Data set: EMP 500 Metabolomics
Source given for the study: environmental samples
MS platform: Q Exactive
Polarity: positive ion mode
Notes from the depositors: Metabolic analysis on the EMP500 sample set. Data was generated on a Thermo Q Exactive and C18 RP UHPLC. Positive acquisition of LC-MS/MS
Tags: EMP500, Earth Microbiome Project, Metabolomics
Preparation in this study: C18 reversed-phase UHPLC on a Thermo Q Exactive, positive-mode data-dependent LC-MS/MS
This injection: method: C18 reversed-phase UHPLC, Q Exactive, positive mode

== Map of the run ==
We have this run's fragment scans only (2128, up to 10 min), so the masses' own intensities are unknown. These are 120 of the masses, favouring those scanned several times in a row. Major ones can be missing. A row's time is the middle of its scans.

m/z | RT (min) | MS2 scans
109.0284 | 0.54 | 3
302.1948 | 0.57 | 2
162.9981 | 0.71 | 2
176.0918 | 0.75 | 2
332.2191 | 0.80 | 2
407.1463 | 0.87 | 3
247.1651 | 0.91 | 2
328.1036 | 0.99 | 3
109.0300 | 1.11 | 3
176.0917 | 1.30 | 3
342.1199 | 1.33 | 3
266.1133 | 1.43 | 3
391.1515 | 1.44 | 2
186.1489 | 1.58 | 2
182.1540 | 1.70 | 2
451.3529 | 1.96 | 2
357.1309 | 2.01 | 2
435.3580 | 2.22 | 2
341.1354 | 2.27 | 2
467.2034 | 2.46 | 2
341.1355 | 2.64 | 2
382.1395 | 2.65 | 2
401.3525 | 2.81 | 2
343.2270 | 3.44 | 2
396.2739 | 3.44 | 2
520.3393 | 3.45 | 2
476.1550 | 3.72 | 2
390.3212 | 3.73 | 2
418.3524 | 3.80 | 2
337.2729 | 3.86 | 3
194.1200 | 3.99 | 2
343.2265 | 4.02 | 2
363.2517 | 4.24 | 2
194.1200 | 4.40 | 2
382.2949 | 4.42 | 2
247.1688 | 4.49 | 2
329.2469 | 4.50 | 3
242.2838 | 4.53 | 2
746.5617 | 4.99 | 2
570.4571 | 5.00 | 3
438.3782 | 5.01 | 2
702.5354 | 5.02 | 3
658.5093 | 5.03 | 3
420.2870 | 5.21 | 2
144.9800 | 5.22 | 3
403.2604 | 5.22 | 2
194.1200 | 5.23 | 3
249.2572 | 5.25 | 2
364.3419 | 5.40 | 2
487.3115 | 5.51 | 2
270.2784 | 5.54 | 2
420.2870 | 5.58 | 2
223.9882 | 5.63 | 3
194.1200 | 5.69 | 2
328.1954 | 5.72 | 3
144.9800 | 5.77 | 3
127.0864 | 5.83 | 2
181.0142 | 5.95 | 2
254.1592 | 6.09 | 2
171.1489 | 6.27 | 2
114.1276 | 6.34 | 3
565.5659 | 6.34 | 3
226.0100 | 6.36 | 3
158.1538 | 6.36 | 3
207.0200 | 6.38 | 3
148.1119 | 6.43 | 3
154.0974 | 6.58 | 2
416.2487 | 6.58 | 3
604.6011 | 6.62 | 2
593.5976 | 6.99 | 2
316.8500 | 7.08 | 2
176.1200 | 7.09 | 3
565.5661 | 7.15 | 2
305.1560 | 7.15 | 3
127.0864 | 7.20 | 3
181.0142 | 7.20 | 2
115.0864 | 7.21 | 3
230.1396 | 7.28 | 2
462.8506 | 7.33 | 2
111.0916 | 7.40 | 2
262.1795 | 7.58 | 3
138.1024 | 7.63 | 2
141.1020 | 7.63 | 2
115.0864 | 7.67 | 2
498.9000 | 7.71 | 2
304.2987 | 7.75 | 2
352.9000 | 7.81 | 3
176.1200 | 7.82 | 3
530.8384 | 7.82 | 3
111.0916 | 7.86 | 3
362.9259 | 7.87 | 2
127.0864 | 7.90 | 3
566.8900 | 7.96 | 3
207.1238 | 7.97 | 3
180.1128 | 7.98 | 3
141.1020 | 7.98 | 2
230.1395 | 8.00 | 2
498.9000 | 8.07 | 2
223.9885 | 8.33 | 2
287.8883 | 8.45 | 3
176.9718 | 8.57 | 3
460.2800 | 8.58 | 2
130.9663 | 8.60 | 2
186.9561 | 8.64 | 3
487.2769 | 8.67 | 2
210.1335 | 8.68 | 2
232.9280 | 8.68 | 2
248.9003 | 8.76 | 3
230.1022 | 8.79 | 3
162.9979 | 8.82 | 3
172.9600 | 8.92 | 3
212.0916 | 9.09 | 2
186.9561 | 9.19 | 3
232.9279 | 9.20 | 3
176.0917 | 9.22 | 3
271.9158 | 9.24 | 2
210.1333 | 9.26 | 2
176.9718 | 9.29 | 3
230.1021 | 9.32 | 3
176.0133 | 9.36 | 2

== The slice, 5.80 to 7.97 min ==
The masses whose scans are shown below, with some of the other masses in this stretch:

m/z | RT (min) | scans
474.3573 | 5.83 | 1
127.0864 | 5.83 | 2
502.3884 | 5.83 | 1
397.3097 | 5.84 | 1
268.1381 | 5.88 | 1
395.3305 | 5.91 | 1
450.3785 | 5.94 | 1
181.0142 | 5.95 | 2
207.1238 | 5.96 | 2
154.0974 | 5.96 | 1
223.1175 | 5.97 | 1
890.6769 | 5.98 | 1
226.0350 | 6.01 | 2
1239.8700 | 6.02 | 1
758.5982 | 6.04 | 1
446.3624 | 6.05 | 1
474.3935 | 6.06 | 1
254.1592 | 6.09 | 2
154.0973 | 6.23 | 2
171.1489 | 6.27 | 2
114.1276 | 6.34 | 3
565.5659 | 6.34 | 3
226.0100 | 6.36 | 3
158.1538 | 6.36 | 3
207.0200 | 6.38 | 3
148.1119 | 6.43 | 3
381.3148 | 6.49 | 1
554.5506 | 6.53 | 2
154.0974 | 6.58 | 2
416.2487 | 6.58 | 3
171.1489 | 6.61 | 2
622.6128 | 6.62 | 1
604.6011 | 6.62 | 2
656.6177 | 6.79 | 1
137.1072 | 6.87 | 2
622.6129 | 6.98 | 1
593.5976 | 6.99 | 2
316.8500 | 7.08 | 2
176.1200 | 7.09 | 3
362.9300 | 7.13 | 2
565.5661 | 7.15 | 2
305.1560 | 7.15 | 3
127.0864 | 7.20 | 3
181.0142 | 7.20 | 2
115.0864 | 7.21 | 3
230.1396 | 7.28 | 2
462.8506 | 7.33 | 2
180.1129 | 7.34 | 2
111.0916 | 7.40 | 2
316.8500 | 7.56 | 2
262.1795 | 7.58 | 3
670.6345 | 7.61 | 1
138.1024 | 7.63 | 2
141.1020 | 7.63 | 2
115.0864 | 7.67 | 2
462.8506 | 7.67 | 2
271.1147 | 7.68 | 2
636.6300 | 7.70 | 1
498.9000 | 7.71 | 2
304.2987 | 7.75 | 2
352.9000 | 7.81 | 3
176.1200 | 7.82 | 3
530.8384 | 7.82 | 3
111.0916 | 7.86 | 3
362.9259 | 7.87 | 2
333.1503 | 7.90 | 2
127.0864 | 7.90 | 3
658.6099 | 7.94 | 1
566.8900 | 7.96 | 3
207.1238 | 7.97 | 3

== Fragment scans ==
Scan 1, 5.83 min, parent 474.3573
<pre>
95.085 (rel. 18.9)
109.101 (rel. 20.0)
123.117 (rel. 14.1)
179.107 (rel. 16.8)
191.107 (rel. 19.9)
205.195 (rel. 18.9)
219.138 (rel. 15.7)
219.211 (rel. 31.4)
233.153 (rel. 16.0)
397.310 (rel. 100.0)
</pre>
Composition C29H48NO4+; not identified further. (p = 1.00).
Peaks:
397.310 C27H41O2+
233.153 C15H21O2+
219.211 C16H27+
219.138 C14H19O2+
205.195 C15H25+
191.107 C12H15O2+
179.107 C11H15O2+
123.117 C9H15+
109.101 C8H13+
95.085 C7H11+

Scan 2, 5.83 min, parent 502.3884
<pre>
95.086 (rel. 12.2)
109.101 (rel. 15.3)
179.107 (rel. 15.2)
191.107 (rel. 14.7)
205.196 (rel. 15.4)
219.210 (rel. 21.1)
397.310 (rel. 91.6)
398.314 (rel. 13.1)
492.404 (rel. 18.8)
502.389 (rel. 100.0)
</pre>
Ion C31H52NO4+, likely [M+NH4]+ of C31H48O4; structure open. (p = 0.97).
Candidates for C31H48O4 [M+NH4]+, with the chance of each:
CCCC(=O)OC1CC2C3(C)CCCC(C)(CC)C3CCC2(C)C2CCC3=C(C(=O)OC3C)C12C (in silico): 12%
none of these: 88%
Peaks:
502.389 C31H52NO4+ precursor
397.310 C27H41O2+
219.210 C16H27+
205.196 C15H25+
191.107 C12H15O2+
179.107 C11H15O2+
109.101 C8H13+
95.086 C7H11+

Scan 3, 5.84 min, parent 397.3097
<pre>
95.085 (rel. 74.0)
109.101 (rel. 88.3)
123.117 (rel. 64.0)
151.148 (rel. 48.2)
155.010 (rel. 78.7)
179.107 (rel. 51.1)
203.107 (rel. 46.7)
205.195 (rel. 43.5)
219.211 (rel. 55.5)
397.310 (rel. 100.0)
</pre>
Composition C27H41O2+; not identified further. (p = 1.00).
Peaks:
397.310 C27H41O2+ precursor
219.211 C16H27+
205.195 C15H25+
203.107 C13H15O2+
179.107 C11H15O2+
151.148 C11H19+
123.117 C9H15+
109.101 C8H13+
95.085 C7H11+

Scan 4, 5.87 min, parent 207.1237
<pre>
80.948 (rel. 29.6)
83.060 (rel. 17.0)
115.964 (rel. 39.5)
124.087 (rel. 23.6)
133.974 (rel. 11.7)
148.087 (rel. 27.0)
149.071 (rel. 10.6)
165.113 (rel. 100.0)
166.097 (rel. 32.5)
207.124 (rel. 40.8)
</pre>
Composition C10H15N4O+; not identified further. (p = 1.00).
Peaks:
207.124 C10H15N4O+ precursor
166.097 C8H12N3O+
165.113 C8H13N4+
149.071 C8H9N2O+
148.087 C8H10N3+
124.087 C6H10N3+
83.060 C4H7N2+

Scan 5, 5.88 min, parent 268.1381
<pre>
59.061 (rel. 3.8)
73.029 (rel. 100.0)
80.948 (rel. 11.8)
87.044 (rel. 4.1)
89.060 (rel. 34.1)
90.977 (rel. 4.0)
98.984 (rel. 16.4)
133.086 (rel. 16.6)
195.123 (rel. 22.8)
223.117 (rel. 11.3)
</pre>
Ion C10H22NO7+, likely [M+NH4]+ of C10H18O7; structure open. (p = 0.97).
Candidates for C10H18O7 [M+NH4]+, with the chance of each:
2-[2-[2-(2-formyloxyethoxy)ethoxy]ethoxy]ethyl formate, O=COCCOCCOCCOCCOC=O: 44%
O=CC(=O)OCCOCCOCCOCCO (in silico): 6%
none of these: 50%
Peaks:
223.117 C9H19O6+
195.123 C8H19O5+
133.086 C6H13O3+
89.060 C4H9O2+
87.044 C4H7O2+
73.029 C3H5O2+

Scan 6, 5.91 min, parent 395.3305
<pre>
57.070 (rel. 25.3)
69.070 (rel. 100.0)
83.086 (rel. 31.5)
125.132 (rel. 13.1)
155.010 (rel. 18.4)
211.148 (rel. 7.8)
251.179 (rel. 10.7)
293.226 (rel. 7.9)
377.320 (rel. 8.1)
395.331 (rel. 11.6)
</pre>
Composition C28H43O+; not identified further. (p = 1.00).
Peaks:
395.331 C28H43O+ precursor
377.320 C28H41+
293.226 C22H29+
251.179 C19H23+
211.148 C16H19+
125.132 C9H17+
83.086 C6H11+
69.070 C5H9+
57.070 C4H9+

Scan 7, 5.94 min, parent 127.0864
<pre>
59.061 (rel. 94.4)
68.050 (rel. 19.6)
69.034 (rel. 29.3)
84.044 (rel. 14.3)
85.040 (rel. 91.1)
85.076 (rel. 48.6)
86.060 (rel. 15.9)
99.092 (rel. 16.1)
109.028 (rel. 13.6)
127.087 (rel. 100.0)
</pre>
Composition C6H11N2O+; not identified further. (p = 1.00).
Peaks:
127.087 C6H11N2O+ precursor
99.092 C5H11N2+
86.060 C4H8NO+
85.076 C4H9N2+
85.040 C3H5N2O+
84.044 C4H6NO+
69.034 C4H5O+
68.050 C4H6N+
59.061 C2H7N2+

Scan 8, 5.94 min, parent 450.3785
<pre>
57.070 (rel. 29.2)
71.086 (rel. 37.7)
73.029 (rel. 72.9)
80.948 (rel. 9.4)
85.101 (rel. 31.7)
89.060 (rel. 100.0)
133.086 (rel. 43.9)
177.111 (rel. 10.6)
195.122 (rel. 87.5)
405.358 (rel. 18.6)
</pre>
Ion C24H52NO6+, likely [M+NH4]+ of C24H48O6; structure open. (p = 0.98).
Candidates for C24H48O6 [M+NH4]+, with the chance of each:
CCCCCCCCCCCCCCCOCCOCCOCCOCCOC=O (in silico): 20%
none of these: 80%
Peaks:
405.358 C23H49O5+
195.122 C8H19O5+
85.101 C6H13+
73.029 C3H5O2+
71.086 C5H11+
57.070 C4H9+

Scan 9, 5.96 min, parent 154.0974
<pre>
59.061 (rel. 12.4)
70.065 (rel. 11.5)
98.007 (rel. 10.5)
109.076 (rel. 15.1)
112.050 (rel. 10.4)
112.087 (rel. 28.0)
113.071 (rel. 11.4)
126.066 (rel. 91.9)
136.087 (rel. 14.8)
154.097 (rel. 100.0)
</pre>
Ion C7H12N3O+, likely [M+H]+ of C7H11N3O; structure open. (p = 0.85).
Candidates for C7H11N3O [M+H]+, with the chance of each:
N-Acetylhistamine, CC(=O)NCCc1c[nH]cn1: 23%
none of these: 77%
Peaks:
154.097 C7H12N3O+ precursor
136.087 C7H10N3+
126.066 C5H8N3O+
113.071 C5H9N2O+
112.087 C5H10N3+
112.050 C4H6N3O+
109.076 C6H9N2+
70.065 C4H8N+
59.061 C2H7N2+

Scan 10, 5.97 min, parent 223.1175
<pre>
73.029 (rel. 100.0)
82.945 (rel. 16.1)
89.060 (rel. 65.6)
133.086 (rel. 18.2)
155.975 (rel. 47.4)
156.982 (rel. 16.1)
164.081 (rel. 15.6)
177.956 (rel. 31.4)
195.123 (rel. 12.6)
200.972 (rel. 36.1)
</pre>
Ion C9H19O6+, likely [M+H]+ of C9H18O6; structure open. (p = 0.93).
Candidates for C9H18O6 [M+H]+, with the chance of each:
2-[2-[2-(2-hydroxyethoxy)ethoxy]ethoxy]ethyl formate, O=COCCOCCOCCOCCO: 62%
none of these: 38%
Peaks:
195.123 C8H19O5+
133.086 C6H13O3+
89.060 C4H9O2+
73.029 C3H5O2+

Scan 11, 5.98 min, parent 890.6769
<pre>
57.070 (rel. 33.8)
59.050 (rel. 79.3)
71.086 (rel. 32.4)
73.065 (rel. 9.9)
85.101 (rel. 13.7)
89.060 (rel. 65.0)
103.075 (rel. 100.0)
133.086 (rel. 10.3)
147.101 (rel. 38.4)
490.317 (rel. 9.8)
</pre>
Best ion formula, uncertain: C45H96NO15+. (p = 0.51).
Candidates for C45H92O15 [M+NH4]+, with the chance of each:
CCCCCCCCCCCCCCCCCOCCOCCOCCOCCOCCOCCOCCOCCOCCOCCOCCOCCOCCOCCO: 13%
none of these: 87%
Peaks:
147.101 C7H15O3+
133.086 C6H13O3+
103.075 C5H11O2+
89.060 C4H9O2+
85.101 C6H13+
73.065 C4H9O+
71.086 C5H11+
59.050 C3H7O+
57.070 C4H9+

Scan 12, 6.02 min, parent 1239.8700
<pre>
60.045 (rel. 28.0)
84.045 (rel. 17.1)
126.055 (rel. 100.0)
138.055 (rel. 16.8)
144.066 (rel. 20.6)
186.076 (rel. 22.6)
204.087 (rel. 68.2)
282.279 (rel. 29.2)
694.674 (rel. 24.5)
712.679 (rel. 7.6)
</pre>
Best ion formula, uncertain: C78H120NaO10+. Another ion of the same compound would help confirm this. Much of the strong signal is not assigned to this ion.

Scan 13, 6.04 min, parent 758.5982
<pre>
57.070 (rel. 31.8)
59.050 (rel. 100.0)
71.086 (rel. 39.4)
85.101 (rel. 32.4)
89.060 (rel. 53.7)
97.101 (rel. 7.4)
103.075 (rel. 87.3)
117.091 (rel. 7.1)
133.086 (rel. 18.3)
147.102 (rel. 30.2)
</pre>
Ion C39H84NO12+, likely [M+NH4]+ of C39H80O12; structure open. (p = 0.78). Likely class: Organooxygen compounds.
Candidates for C39H80O12 [M+NH4]+, with the chance of each:
CCCCCCCCCCCCCCCCOCCOCCOCCOCCOCCOCCOCCOCCOCCOCCOCCOC: 44%
none of these: 56%
Peaks:
147.102 C7H15O3+
133.086 C6H13O3+
117.091 C6H13O2+
103.075 C5H11O2+
97.101 C7H13+
89.060 C4H9O2+
85.101 C6H13+
71.086 C5H11+
59.050 C3H7O+
57.070 C4H9+

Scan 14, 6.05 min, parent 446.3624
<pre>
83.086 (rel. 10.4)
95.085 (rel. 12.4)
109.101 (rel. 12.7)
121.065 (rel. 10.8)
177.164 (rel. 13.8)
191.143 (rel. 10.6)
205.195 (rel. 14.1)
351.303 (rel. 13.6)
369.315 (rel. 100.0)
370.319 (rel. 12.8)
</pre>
Ion C28H48NO3+, likely [M+NH4]+ of C28H44O3; structure open. (p = 0.96).
Candidates for C28H44O3 [M+NH4]+, with the chance of each:
CCC1(C)CCCC2(C)C1CCC1(C)C3CC=C(C(C)=O)CC3(C)C(OC(C)=O)CC21: 19%
none of these: 81%
Peaks:
369.315 C26H41O+
351.303 C26H39+
205.195 C15H25+
191.143 C13H19O+
177.164 C13H21+
121.065 C8H9O+
109.101 C8H13+
95.085 C7H11+
83.086 C6H11+

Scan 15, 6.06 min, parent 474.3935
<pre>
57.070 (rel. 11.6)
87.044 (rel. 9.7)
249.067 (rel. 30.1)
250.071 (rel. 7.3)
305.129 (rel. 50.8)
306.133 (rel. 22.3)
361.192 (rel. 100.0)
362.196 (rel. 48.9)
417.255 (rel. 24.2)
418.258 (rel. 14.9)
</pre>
Fragments with one fitting formula: 87.044 C4H7O2+, 57.070 C4H9+. Formula: undetermined. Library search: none.

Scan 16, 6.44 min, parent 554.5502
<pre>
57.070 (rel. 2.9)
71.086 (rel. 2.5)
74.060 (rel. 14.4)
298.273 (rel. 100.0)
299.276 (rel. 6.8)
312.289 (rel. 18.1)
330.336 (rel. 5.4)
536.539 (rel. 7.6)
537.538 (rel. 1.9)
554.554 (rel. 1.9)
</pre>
Ion C35H72NO3+, likely [M+H]+ of C35H71NO3; structure open. (p = 0.93).
Peaks:
554.554 C35H72NO3+ precursor
536.539 C35H70NO2+
330.336 C20H44NO2+
312.289 C19H38NO2+
298.273 C18H36NO2+
74.060 C3H8NO+

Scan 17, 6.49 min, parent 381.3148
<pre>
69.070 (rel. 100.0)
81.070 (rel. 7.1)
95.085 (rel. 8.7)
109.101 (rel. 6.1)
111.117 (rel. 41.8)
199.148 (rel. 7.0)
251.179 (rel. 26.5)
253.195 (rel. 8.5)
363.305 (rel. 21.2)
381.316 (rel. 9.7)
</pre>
Composition C27H41O+; not identified further. (p = 0.99).
Peaks:
381.316 C27H41O+ precursor
363.305 C27H39+
253.195 C19H25+
251.179 C19H23+
199.148 C15H19+
111.117 C8H15+
109.101 C8H13+
95.085 C7H11+
81.070 C6H9+
69.070 C5H9+

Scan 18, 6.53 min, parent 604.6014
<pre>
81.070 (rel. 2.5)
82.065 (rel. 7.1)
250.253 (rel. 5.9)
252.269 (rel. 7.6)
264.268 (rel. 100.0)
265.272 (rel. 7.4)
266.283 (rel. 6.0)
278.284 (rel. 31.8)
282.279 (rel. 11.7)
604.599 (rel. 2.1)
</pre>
ceramide; Cer 40:1;O2; C40H79NO3; [M+H-H2O]+.
Peaks:
604.599 C40H78NO2+ precursor
282.279 C18H36NO+
278.284 C19H36N+
266.283 C18H36N+
264.268 C18H34N+
252.269 C17H34N+
250.253 C17H32N+
82.065 C5H8N+

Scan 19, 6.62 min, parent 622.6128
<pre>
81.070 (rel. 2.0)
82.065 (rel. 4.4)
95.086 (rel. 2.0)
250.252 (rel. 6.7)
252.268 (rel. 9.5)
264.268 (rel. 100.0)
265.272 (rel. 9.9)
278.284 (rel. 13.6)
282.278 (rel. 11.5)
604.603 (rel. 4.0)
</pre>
Appears at about the same time as scan 18, and together they fit one molecule, C40H79NO3, as [M+H-H2O]+ there and [M+H]+ here. Fragments are those of a ceramide. Mass fits Cer 18:1;O2/22:0, C40H79NO3, as [M+H]+. Double-bond positions are not determined.
Peaks:
604.603 C40H78NO2+
282.278 C18H36NO+
278.284 C19H36N+
264.268 C18H34N+
252.268 C17H34N+
250.252 C17H32N+
82.065 C5H8N+

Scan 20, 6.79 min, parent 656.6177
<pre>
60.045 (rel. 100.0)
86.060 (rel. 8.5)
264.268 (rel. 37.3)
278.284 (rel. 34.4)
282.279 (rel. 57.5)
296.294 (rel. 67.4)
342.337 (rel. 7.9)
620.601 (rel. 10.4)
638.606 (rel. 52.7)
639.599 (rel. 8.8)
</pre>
Ion C40H82NO5+, likely [M+H]+ of C40H81NO5; structure open. (p = 0.96).
Peaks:
638.606 C40H80NO4+
342.337 C21H44NO2+
296.294 C19H38NO+
282.279 C18H36NO+
278.284 C19H36N+
264.268 C18H34N+
86.060 C4H8NO+
60.045 C2H6NO+

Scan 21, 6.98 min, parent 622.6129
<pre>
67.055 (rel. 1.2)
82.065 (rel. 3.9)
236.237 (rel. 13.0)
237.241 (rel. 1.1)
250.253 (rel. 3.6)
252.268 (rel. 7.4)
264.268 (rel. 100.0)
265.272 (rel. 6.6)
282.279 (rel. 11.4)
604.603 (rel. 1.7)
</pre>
ceramide; Cer 18:1;O2/22:0; C40H79NO3; [M+H]+.
Peaks:
282.279 C18H36NO+
264.268 C18H34N+
252.268 C17H34N+
236.237 C16H30N+

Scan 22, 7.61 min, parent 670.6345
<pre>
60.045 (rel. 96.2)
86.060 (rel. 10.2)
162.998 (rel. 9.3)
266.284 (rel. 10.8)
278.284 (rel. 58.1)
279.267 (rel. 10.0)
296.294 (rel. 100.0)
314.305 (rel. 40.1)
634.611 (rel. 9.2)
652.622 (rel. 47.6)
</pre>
Ion C41H84NO5+, likely [M+H]+ of C41H83NO5; structure open. (p = 0.97). Likely class: Sphingolipids.
Peaks:
652.622 C41H82NO4+
634.611 C41H80NO3+
314.305 C19H40NO2+
296.294 C19H38NO+
279.267 C19H35O+
278.284 C19H36N+
266.284 C18H36N+
86.060 C4H8NO+
60.045 C2H6NO+

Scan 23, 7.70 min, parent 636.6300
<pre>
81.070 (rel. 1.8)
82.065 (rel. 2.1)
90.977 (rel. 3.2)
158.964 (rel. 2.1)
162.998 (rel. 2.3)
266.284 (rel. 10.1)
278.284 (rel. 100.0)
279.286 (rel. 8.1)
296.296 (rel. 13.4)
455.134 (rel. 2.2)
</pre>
Ion C41H82NO3+, likely [M+H]+ of C41H81NO3; structure open. (p = 0.94).
Peaks:
296.296 C19H38NO+
278.284 C19H36N+
266.284 C18H36N+

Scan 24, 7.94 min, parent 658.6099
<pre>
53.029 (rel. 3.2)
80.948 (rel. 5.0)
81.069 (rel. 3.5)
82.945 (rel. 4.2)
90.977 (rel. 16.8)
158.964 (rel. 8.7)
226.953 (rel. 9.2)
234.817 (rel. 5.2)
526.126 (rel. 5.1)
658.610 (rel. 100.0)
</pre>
Reads as inorganic or metal-containing ion. (p = 0.65)

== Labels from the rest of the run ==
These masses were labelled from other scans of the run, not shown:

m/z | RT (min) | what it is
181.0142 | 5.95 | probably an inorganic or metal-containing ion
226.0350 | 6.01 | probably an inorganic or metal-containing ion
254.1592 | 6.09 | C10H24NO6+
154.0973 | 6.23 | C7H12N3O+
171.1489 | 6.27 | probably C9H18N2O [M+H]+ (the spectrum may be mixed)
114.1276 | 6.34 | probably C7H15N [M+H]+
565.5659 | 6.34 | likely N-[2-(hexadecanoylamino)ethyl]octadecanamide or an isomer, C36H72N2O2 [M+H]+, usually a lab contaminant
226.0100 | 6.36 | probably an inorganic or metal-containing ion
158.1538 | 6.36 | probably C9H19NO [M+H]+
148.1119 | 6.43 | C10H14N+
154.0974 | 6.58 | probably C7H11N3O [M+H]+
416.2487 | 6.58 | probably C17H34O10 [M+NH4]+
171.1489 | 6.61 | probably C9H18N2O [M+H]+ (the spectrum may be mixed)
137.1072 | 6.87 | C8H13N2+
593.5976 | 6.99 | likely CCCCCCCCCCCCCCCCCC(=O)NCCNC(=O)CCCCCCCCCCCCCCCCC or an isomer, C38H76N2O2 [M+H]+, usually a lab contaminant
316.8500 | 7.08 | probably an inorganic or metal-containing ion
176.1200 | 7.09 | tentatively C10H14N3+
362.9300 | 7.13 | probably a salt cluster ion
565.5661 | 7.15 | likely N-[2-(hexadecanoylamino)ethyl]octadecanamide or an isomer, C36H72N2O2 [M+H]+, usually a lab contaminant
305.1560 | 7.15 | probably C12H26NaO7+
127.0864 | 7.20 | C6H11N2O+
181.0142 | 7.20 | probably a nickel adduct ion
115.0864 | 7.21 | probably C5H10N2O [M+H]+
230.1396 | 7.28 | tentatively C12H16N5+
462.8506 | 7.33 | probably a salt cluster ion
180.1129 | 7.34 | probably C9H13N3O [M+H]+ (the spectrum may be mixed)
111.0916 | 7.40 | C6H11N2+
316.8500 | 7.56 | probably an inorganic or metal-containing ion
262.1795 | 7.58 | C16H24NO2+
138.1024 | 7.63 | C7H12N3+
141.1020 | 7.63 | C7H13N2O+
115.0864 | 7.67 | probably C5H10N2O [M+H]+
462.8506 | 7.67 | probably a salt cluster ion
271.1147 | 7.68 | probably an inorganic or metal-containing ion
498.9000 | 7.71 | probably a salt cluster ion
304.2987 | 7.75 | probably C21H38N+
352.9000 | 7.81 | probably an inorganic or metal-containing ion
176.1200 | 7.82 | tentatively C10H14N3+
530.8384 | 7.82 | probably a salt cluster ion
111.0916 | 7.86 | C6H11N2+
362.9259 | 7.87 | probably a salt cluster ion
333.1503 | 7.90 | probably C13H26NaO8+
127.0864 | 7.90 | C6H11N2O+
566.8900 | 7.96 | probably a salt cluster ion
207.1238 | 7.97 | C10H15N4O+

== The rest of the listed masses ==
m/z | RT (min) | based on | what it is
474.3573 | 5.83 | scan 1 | C29H48NO4+
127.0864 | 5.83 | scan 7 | C6H11N2O+
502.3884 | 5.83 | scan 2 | probably C31H48O4 [M+NH4]+
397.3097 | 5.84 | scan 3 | C27H41O2+
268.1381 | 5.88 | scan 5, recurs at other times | probably C10H18O7 [M+NH4]+ (perhaps background, or a peak's tail)
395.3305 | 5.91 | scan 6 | C28H43O+
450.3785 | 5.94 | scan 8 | probably C24H48O6 [M+NH4]+
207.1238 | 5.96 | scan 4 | C10H15N4O+
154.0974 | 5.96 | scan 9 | probably C7H11N3O [M+H]+
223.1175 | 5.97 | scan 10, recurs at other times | probably C9H18O6 [M+H]+ (perhaps background, or a peak's tail)
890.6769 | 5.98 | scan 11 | tentatively C45H96NO15+
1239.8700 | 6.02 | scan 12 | tentatively C78H120NaO10+ (the spectrum may be mixed)
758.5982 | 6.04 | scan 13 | probably C39H80O12 [M+NH4]+
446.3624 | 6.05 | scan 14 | probably C28H44O3 [M+NH4]+
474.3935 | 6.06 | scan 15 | unknown
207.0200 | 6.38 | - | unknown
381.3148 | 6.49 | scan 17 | C27H41O+
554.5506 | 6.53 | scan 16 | probably C35H71NO3 [M+H]+
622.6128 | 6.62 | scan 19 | Cer 18:1;O2/22:0, C40H79NO3 [M+H]+
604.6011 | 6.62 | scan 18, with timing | probably [M+H-H2O]+ of the molecule that gives 622.6128 (Cer 18:1;O2/22:0)
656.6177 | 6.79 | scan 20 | probably C40H81NO5 [M+H]+
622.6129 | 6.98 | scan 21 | Cer 18:1;O2/22:0, C40H79NO3 [M+H]+
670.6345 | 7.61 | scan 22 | probably C41H83NO5 [M+H]+
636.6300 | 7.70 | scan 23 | probably C41H81NO3 [M+H]+
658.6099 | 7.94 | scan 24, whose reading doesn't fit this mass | unknown

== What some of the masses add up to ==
- At 6.62 min, 2 masses probably come from one molecule, Cer 18:1;O2/22:0 (C40H79NO3): 622.6128 [M+H]+ and 604.6011 [M+H-H2O]+.